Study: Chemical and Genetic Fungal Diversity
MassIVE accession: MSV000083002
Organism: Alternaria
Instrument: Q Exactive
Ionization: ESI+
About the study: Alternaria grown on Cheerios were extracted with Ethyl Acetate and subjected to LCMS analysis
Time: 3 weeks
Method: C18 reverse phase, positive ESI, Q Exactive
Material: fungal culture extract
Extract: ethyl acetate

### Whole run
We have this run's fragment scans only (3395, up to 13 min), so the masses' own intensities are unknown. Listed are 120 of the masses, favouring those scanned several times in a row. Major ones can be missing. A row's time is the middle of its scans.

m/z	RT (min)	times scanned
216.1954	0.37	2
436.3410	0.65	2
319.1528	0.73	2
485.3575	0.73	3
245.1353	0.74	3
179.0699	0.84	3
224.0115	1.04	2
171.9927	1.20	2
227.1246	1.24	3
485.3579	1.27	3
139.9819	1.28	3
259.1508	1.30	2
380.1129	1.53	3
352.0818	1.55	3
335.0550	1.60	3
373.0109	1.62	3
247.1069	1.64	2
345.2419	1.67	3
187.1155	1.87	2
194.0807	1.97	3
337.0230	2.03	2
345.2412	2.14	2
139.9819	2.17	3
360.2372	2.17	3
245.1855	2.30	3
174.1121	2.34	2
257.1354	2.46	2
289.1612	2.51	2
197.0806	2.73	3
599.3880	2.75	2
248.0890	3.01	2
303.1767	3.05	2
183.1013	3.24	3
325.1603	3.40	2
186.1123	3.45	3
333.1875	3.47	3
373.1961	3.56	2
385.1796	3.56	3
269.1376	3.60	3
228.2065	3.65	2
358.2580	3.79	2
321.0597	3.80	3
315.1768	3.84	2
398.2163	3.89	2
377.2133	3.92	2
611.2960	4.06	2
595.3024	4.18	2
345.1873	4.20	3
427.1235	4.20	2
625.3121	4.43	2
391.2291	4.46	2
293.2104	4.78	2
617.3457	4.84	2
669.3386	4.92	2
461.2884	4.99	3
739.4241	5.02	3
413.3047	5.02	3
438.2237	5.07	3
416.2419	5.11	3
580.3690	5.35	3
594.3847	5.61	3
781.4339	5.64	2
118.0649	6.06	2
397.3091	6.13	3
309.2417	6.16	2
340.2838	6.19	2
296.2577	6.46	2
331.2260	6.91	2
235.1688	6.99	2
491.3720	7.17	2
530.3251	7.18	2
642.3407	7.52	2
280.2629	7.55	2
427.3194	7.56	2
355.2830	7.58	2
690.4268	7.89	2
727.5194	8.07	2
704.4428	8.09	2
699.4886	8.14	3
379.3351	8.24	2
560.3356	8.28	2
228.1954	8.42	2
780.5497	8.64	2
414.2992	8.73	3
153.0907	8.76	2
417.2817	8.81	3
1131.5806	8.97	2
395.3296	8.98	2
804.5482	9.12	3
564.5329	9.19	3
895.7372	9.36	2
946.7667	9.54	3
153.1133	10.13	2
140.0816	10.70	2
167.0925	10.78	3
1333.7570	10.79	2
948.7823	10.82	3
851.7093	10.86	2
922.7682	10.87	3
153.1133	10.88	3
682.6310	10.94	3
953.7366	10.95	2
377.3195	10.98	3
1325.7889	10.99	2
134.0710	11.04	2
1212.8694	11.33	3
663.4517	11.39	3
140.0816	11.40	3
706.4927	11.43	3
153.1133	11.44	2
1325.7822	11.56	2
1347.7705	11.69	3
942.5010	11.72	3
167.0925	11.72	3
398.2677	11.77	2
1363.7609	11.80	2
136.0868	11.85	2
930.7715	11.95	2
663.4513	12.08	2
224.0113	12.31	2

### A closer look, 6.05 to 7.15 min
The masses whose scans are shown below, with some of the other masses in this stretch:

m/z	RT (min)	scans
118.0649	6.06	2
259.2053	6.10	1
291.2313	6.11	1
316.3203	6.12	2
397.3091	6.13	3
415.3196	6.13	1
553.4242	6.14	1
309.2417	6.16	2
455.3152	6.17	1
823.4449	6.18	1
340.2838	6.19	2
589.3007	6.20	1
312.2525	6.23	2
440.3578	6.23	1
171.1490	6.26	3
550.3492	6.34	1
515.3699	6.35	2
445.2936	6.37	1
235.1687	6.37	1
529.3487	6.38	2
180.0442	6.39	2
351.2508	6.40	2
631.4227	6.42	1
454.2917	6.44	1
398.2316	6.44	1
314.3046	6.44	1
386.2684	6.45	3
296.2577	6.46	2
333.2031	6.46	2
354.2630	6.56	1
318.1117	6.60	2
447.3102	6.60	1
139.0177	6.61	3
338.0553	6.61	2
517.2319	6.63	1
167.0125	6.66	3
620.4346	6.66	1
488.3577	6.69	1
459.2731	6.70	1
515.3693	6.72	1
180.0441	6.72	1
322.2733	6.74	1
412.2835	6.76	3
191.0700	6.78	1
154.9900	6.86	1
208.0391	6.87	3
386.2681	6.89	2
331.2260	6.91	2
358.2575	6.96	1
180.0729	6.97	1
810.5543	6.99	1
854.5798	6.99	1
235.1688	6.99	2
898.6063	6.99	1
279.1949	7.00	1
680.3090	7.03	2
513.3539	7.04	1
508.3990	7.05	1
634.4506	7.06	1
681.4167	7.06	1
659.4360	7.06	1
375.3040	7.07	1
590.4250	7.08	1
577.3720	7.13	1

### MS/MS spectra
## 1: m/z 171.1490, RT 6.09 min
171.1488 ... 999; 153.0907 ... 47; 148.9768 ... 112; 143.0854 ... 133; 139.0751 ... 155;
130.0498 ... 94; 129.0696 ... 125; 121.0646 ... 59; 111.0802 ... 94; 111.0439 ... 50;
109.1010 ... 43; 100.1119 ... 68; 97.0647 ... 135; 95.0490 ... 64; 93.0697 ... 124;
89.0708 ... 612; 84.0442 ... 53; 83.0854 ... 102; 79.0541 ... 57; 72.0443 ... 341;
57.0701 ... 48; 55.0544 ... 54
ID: Ion C9H19N2O+, likely [M+H]+ of C9H18N2O; structure open. Confidence 0.89.
Structure candidates for C9H18N2O [M+H]+, most likely first: 14% 3-Cyclohexyl-1,1-dimethylurea, CN(C)C(=O)NC1CCCCC1; 86% something else
Annotated peaks: 171.1488: C9H19N2O+ precursor; 111.0802: C7H11O+; 109.1010: C8H13+; 100.1119: C6H14N+; 97.0647: C6H9O+; 93.0697: C7H9+; 89.0708: C3H9N2O+; 84.0442: C4H6NO+; 83.0854: C6H11+; 79.0541: C6H7+; 72.0443: C3H6NO+; 57.0701: C4H9+; 55.0544: C4H7+

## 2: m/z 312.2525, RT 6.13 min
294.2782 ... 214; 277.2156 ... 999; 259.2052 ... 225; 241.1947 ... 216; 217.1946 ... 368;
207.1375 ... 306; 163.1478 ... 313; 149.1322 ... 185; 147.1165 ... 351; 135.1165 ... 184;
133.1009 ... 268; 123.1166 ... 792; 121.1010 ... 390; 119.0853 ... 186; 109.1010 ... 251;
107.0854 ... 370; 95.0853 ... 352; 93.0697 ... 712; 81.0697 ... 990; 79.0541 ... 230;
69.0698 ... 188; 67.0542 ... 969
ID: Ion formula C18H34NO3+; adduct and structure open. Confidence 1.00.
Annotated peaks: 277.2156: C18H29O2+; 259.2052: C18H27O+; 241.1947: C18H25+; 217.1946: C16H25+; 163.1478: C12H19+; 149.1322: C11H17+; 147.1165: C11H15+; 135.1165: C10H15+; 133.1009: C10H13+; 123.1166: C9H15+; 121.1010: C9H13+; 119.0853: C9H11+; 109.1010: C8H13+; 107.0854: C8H11+; 95.0853: C7H11+; 93.0697: C7H9+; 81.0697: C6H9+; 79.0541: C6H7+; 69.0698: C5H9+; 67.0542: C5H7+

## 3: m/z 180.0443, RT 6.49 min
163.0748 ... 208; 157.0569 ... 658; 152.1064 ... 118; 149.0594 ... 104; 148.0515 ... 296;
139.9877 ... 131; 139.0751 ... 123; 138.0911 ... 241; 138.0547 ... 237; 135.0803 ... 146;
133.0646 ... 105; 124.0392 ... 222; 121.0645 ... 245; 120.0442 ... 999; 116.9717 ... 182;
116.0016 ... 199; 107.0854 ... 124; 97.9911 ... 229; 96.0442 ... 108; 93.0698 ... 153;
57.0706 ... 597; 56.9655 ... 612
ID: Unassigned.

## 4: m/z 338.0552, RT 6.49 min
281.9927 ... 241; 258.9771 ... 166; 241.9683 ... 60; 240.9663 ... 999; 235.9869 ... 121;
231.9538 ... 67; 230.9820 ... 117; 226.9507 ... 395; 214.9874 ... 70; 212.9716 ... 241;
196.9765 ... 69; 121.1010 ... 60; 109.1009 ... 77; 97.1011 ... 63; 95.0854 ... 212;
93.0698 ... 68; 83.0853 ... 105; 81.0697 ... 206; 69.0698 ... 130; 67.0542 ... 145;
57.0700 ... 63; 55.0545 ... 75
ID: Likely inorganic or metal-containing ion. Confidence 0.80.

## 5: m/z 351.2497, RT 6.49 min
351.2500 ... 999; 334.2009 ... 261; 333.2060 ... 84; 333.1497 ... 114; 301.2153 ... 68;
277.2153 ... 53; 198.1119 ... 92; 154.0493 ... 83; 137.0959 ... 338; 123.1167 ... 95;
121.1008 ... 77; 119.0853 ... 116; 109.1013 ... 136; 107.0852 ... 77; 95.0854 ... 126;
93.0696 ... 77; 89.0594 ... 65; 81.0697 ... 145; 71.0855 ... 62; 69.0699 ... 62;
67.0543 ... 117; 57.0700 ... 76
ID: Best ion formula, uncertain: C16H35N2O6+. May be an in-source fragment. Confidence 0.81.
Annotated peaks: 351.2500: C16H35N2O6+ precursor; 154.0493: C7H8NO3+; 137.0959: C9H13O+; 123.1167: C9H15+; 121.1008: C9H13+; 119.0853: C9H11+; 109.1013: C8H13+; 107.0852: C8H11+; 95.0854: C7H11+; 93.0696: C7H9+; 89.0594: C4H9O2+; 81.0697: C6H9+; 71.0855: C5H11+; 69.0699: C5H9+; 67.0543: C5H7+; 57.0700: C4H9+

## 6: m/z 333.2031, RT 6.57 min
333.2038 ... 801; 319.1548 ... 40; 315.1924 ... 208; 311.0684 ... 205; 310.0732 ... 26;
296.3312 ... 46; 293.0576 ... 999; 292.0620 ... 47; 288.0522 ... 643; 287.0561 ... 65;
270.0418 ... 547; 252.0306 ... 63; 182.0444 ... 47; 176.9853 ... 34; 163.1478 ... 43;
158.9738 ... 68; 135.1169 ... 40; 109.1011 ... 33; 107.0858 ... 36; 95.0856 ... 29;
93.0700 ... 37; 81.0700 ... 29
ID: Best ion formula, uncertain: C18H30NaO4+. Some main peaks are unassigned, so the spectrum may be mixed.

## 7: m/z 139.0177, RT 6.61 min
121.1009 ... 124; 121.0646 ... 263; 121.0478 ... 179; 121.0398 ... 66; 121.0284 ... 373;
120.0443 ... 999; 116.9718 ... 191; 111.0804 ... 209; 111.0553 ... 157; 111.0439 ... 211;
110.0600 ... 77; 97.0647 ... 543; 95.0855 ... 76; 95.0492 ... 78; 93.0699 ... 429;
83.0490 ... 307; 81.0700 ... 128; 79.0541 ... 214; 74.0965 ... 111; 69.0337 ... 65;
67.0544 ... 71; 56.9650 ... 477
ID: Probably not a sample metabolite as such: calcium adduct ion, CaC4H7N2O+. This scan alone may not settle the call. Confidence 0.77.

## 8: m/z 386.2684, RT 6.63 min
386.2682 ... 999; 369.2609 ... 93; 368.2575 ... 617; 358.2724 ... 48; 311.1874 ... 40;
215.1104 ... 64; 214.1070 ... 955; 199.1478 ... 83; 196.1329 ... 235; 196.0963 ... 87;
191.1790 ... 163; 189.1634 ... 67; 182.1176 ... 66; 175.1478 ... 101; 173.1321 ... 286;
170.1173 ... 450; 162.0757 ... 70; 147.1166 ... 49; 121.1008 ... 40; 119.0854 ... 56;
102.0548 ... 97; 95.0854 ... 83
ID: Ion C24H36NO3+, likely [M+H]+ of C24H35NO3; structure open. Confidence 0.91.
Annotated peaks: 386.2682: C24H36NO3+ precursor; 368.2575: C24H34NO2+; 358.2724: C23H36NO2+; 199.1478: C15H19+; 196.1329: C11H18NO2+; 196.0963: C10H14NO3+; 191.1790: C14H23+; 189.1634: C14H21+; 182.1176: C10H16NO2+; 175.1478: C13H19+; 173.1321: C13H17+; 170.1173: C9H16NO2+; 147.1166: C11H15+; 121.1008: C9H13+; 119.0854: C9H11+; 102.0548: C4H8NO2+; 95.0854: C7H11+

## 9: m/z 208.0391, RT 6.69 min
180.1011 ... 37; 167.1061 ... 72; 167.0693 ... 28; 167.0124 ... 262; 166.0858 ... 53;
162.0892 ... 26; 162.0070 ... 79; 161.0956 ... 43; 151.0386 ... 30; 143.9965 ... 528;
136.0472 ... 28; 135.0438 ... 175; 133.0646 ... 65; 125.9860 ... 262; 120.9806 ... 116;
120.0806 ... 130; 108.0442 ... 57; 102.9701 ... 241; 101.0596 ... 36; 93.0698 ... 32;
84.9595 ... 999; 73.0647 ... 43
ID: Probably not a sample metabolite as such: calcium adduct ion, CaC7H10N3O2+. This scan alone may not settle the call. Confidence 0.79.

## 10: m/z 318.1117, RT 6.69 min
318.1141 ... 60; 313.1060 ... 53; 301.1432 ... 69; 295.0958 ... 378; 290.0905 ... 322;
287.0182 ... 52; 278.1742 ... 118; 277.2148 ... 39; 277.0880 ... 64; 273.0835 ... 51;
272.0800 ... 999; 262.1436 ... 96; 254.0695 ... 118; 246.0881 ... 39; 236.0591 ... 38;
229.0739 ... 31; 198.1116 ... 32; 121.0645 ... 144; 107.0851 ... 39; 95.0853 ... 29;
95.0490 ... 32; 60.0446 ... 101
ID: By mass alone: 121.0645 C8H9O+, 60.0446 C2H6NO+.

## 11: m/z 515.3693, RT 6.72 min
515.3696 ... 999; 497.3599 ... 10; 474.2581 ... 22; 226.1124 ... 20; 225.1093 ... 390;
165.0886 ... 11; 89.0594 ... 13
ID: Ion C30H52NaO5+, likely [M+Na]+ of C30H52O5; structure open. This scan alone may not settle the call. Confidence 0.77.
Annotated peaks: 515.3696: C30H52NaO5+ precursor; 225.1093: C10H18NaO4+

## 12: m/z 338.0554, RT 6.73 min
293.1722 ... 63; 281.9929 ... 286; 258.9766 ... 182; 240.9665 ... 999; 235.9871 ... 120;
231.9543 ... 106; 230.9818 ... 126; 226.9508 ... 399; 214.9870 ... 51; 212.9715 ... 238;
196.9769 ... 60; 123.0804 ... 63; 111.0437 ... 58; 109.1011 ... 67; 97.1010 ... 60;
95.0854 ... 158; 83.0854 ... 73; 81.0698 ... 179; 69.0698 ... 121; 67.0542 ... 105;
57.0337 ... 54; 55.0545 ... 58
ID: Likely inorganic or metal-containing ion. Confidence 0.80.

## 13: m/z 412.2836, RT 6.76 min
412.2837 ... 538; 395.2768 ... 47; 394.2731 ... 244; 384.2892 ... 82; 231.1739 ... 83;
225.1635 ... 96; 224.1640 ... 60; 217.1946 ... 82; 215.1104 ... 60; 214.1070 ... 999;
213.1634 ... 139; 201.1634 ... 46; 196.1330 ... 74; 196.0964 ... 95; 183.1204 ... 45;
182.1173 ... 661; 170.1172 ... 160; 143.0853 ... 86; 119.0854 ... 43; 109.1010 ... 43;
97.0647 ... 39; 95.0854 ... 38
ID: Ion formula C26H38NO3+; adduct and structure open. Confidence 0.99. Likely class: Prenol lipids.
Annotated peaks: 412.2837: C26H38NO3+ precursor; 394.2731: C26H36NO2+; 384.2892: C25H38NO2+; 231.1739: C16H23O+; 225.1635: C17H21+; 224.1640: C13H22NO2+; 217.1946: C16H25+; 213.1634: C16H21+; 201.1634: C15H21+; 196.1330: C11H18NO2+; 196.0964: C10H14NO3+; 182.1173: C10H16NO2+; 170.1172: C9H16NO2+; 143.0853: C11H11+; 119.0854: C9H11+; 109.1010: C8H13+

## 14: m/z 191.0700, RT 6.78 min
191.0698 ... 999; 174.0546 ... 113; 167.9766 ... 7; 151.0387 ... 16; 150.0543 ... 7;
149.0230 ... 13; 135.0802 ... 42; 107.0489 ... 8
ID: Probably not a sample metabolite as such: calcium adduct ion, CaC5H15N2O3+. Confidence 0.74.

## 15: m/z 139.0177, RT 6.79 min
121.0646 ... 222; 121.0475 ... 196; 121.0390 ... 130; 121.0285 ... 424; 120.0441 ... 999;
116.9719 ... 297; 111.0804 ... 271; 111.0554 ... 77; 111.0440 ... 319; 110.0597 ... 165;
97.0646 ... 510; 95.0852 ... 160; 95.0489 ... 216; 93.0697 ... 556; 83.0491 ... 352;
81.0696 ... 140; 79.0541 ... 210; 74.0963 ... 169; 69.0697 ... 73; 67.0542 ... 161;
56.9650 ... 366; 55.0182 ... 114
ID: Probably not a sample metabolite as such: calcium adduct ion, CaC4H7N2O+. This scan alone may not settle the call. Confidence 0.77.

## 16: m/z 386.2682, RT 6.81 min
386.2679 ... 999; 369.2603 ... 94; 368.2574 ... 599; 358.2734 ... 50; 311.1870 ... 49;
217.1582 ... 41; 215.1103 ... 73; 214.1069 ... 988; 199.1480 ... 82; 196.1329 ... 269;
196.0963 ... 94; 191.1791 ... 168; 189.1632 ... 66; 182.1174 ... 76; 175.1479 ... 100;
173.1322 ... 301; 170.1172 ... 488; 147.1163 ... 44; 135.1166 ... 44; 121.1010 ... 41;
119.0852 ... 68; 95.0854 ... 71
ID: Ion C24H36NO3+, likely [M+H]+ of C24H35NO3; structure open. Confidence 0.92.
Annotated peaks: 386.2679: C24H36NO3+ precursor; 368.2574: C24H34NO2+; 358.2734: C23H36NO2+; 217.1582: C15H21O+; 199.1480: C15H19+; 196.1329: C11H18NO2+; 196.0963: C10H14NO3+; 191.1791: C14H23+; 189.1632: C14H21+; 182.1174: C10H16NO2+; 175.1479: C13H19+; 173.1322: C13H17+; 170.1172: C9H16NO2+; 147.1163: C11H15+; 135.1166: C10H15+; 121.1010: C9H13+; 119.0852: C9H11+; 95.0854: C7H11+

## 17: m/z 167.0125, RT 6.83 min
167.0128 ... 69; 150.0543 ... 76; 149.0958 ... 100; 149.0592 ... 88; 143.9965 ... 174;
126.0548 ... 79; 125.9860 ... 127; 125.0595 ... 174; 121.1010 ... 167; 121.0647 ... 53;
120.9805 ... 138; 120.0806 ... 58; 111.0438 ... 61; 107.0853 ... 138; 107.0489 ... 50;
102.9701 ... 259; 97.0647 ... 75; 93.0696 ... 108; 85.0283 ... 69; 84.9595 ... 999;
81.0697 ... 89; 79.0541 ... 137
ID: Probably not a sample metabolite as such: calcium adduct ion, CaC5H7N2O2+. This scan alone may not settle the call. Confidence 0.84.

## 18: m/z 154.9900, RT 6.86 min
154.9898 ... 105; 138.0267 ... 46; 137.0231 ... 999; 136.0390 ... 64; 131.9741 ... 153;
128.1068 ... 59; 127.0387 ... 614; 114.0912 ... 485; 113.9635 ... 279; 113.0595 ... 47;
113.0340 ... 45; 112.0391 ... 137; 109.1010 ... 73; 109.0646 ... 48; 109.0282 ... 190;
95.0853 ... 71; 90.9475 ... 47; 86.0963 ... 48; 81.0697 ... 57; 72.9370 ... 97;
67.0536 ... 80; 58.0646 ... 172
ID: Probably not a sample metabolite as such: iron adduct ion, FeC4H7N2O+. This scan alone may not settle the call. Confidence 0.91.

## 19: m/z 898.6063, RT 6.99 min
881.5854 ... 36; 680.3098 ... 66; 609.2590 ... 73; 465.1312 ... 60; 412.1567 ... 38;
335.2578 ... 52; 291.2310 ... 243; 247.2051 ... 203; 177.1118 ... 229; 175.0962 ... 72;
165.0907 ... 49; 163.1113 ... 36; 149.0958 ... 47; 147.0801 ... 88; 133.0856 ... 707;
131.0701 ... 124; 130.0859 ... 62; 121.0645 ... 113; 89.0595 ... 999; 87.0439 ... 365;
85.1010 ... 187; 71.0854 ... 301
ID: [M+NH4]+ of C45H84O16; a weak lead is CCCCCCCCCc1ccc(OCCOCCOCCOCCOCCOCCOCCOCCOCCOCCOCCOCCOCCOCCOCCO)cc1 or something close to it. Confidence 0.52.
Structure candidates for C45H84O16 [M+NH4]+, most likely first: 39% CCCCCCCCCc1ccc(OCCOCCOCCOCCOCCOCCOCCOCCOCCOCCOCCOCCOCCOCCOCCO)cc1; 4% CCC(C)CCC(CC)c1ccc(OCCOCCOCCOCCOCCOCCOCCOCCOCCOCCOCCOCCOCCOCCOCCO)cc1; 57% something else
Annotated peaks: 335.2578: C21H35O3+; 291.2310: C19H31O2+; 247.2051: C17H27O+; 177.1118: C8H17O4+; 175.0962: C8H15O4+; 165.0907: C10H13O2+; 149.0958: C10H13O+; 147.0801: C10H11O+; 133.0856: C6H13O3+; 131.0701: C6H11O3+; 121.0645: C8H9O+; 89.0595: C4H9O2+; 87.0439: C4H7O2+; 85.1010: C6H13+; 71.0854: C5H11+

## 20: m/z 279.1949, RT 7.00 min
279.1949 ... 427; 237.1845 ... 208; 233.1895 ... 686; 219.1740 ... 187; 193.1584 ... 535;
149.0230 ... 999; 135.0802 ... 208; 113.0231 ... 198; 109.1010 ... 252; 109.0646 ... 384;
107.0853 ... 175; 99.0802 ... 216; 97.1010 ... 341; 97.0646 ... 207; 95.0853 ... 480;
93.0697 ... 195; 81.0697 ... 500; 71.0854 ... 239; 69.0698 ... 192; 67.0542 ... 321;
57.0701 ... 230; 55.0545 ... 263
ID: Ion formula C17H27O3+; adduct and structure open. Confidence 0.99.
Annotated peaks: 279.1949: C17H27O3+ precursor; 237.1845: C15H25O2+; 233.1895: C16H25O+; 219.1740: C15H23O+; 193.1584: C13H21O+; 135.0802: C9H11O+; 113.0231: C5H5O3+; 109.1010: C8H13+; 109.0646: C7H9O+; 107.0853: C8H11+; 99.0802: C6H11O+; 97.1010: C7H13+; 97.0646: C6H9O+; 95.0853: C7H11+; 93.0697: C7H9+; 81.0697: C6H9+; 71.0854: C5H11+; 69.0698: C5H9+; 67.0542: C5H7+; 57.0701: C4H9+; 55.0545: C4H7+

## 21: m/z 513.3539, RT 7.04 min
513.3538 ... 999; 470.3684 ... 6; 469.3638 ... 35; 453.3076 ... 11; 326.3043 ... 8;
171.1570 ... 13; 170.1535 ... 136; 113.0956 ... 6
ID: Ion formula C30H50NaO5+; adduct and structure open. Another ion of the same compound would help confirm this.

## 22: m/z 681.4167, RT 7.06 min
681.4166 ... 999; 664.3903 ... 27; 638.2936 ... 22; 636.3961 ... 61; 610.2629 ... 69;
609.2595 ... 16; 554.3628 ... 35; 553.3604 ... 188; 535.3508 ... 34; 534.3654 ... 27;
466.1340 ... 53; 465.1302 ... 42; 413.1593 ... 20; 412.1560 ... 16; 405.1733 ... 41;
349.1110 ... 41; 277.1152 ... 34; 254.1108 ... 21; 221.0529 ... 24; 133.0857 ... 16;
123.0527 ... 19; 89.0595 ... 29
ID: Ion C36H58N4NaO7+, likely [M+Na]+ of C36H58N4O7; structure open. This scan alone may not settle the call. Confidence 0.82.
Structure candidates for C36H58N4O7 [M+Na]+, most likely first: 41% Fusaristatin A, C=C1NC(=O)C(C)C(CCC(C)C(=O)C=CC(C)=CCCC(C)CCCCCC)OC(=O)C(CCC(N)=O)NC(=O)C(C)CNC1=O; 59% something else
Annotated peaks: 681.4166: C36H58N4NaO7+ precursor; 664.3903: C36H55N3NaO7+; 636.3961: C35H55N3NaO6+; 534.3654: C31H49N3NaO3+; 413.1593: C23H25O7+; 405.1733: C17H26N4NaO6+; 349.1110: C13H18N4NaO6+; 277.1152: C12H18N2NaO4+; 254.1108: C9H17N3NaO4+; 221.0529: C8H10N2NaO4+; 123.0527: C4H8N2NaO+

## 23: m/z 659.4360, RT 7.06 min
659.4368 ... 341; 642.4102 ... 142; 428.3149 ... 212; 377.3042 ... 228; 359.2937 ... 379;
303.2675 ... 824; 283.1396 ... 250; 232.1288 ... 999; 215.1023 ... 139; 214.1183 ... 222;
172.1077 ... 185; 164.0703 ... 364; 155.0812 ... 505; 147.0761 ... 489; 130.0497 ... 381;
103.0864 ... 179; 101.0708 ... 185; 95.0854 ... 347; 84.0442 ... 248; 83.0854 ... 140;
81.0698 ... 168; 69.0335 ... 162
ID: Appears at about the same time as scan 22, and together they fit one molecule, C36H58N4O7, as [M+Na]+ there and [M+H]+ here. [M+H]+ of C36H58N4O7; a weak lead is Fusaristatin A, C=C1NC(=O)C(C)C(CCC(C)C(=O)C=CC(C)=CCCC(C)CCCCCC)OC(=O)C(CCC(N)=O)NC(=O)C(C)CNC1=O or something close to it. Confidence 0.69.
Annotated peaks: 659.4368: C36H59N4O7+ precursor; 642.4102: C36H56N3O7+; 428.3149: C27H42NO3+; 377.3042: C24H41O3+; 359.2937: C24H39O2+; 303.2675: C21H35O+; 283.1396: C12H19N4O4+; 232.1288: C9H18N3O4+; 215.1023: C9H15N2O4+; 214.1183: C9H16N3O3+; 172.1077: C7H14N3O2+; 164.0703: C9H10NO2+; 155.0812: C7H11N2O2+; 147.0761: C5H11N2O3+; 130.0497: C5H8NO3+; 103.0864: C4H11N2O+; 101.0708: C4H9N2O+; 95.0854: C7H11+; 84.0442: C4H6NO+; 83.0854: C6H11+; 81.0698: C6H9+; 69.0335: C4H5O+

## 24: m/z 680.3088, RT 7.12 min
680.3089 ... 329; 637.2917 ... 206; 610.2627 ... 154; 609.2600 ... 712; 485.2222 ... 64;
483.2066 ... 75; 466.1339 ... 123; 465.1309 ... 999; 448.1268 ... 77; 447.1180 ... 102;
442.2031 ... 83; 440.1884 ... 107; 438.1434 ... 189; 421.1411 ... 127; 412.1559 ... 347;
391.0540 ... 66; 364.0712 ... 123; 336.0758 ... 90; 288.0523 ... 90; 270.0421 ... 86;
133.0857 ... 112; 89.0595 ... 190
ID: By mass alone: 133.0857 C6H13O3+, 89.0595 C4H9O2+.

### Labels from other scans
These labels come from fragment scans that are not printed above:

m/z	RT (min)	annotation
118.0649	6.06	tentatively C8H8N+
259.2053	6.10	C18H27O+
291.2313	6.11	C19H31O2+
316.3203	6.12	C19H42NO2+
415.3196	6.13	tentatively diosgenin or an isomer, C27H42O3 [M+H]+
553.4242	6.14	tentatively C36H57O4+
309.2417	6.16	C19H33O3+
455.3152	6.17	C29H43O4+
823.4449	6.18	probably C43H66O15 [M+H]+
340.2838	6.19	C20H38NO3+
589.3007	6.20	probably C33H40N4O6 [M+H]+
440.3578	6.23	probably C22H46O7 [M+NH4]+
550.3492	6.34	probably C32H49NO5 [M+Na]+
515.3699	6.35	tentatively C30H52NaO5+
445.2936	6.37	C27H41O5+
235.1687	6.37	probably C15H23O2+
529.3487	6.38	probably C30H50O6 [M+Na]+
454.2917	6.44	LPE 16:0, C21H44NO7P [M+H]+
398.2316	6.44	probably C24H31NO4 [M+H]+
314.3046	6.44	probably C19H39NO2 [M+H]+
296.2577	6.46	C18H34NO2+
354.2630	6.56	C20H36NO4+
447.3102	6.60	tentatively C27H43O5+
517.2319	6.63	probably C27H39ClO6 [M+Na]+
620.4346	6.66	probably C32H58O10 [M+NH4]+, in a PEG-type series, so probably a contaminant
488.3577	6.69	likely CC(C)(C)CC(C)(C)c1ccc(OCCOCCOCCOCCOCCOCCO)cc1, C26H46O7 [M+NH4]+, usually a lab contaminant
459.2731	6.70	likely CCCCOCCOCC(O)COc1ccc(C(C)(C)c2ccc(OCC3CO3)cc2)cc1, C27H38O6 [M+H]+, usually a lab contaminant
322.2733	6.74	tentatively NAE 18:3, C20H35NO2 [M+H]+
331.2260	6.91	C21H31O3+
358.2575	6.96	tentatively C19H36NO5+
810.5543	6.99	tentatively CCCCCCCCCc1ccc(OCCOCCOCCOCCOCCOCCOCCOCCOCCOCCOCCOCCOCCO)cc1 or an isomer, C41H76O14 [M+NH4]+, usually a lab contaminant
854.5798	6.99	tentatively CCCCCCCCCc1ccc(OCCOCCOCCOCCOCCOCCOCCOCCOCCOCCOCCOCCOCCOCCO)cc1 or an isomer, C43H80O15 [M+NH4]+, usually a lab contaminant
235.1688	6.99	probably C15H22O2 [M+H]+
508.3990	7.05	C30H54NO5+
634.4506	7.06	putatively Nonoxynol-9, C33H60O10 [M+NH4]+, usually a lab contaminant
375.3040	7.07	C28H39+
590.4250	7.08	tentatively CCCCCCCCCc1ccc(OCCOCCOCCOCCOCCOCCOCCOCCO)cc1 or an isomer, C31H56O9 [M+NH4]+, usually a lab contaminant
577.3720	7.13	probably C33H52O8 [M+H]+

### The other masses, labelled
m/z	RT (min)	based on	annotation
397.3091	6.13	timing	probably [M+H-H2O]+ of the molecule that gives 415.3196 (tentatively diosgenin or an isomer)
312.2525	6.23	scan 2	C18H34NO3+
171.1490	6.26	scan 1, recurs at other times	probably C9H18N2O [M+H]+ (perhaps background, or a peak's tail)
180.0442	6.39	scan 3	unassigned
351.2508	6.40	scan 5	tentatively C16H35N2O6+
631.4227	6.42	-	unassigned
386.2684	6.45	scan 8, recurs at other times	probably C24H35NO3 [M+H]+ (perhaps background, or a peak's tail)
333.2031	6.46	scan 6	tentatively C18H30NaO4+ (the spectrum may be mixed)
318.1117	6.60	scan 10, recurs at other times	unassigned (perhaps background, or a peak's tail)
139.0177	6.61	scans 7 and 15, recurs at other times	probably a calcium adduct ion (perhaps background, or a peak's tail)
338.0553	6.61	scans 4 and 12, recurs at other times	probably an inorganic or metal-containing ion (perhaps background, or a peak's tail)
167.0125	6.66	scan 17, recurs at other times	probably a calcium adduct ion (perhaps background, or a peak's tail)
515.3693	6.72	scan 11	probably C30H52O5 [M+Na]+
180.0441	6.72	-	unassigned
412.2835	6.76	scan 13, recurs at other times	C26H38NO3+ (perhaps background, or a peak's tail)
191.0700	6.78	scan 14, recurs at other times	probably a calcium adduct ion (perhaps background, or a peak's tail)
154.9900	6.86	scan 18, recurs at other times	probably an iron adduct ion (perhaps background, or a peak's tail)
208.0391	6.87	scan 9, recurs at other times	probably a calcium adduct ion (perhaps background, or a peak's tail)
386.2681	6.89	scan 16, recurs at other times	probably C24H35NO3 [M+H]+ (perhaps background, or a peak's tail)
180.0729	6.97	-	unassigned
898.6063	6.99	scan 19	tentatively CCCCCCCCCc1ccc(OCCOCCOCCOCCOCCOCCOCCOCCOCCOCCOCCOCCOCCOCCOCCO)cc1 or an isomer, C45H84O16 [M+NH4]+, usually a lab contaminant
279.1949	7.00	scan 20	C17H27O3+
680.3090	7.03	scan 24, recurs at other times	unassigned (perhaps background, or a peak's tail)
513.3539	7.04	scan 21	probably C30H50NaO5+
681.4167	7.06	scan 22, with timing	probably [M+Na]+ of the molecule that gives 659.4360 (tentatively Fusaristatin A or an isomer)
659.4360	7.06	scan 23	tentatively Fusaristatin A or an isomer, C36H58N4O7 [M+H]+

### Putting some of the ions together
- At 6.13 min, 2 masses probably come from one molecule, tentatively diosgenin or an isomer (C27H42O3): 415.3196 [M+H]+ and 397.3091 [M+H-H2O]+.
- At 7.06 min, 2 masses probably come from one molecule, tentatively Fusaristatin A or an isomer (C36H58N4O7): 659.4360 [M+H]+ and 681.4167 [M+Na]+.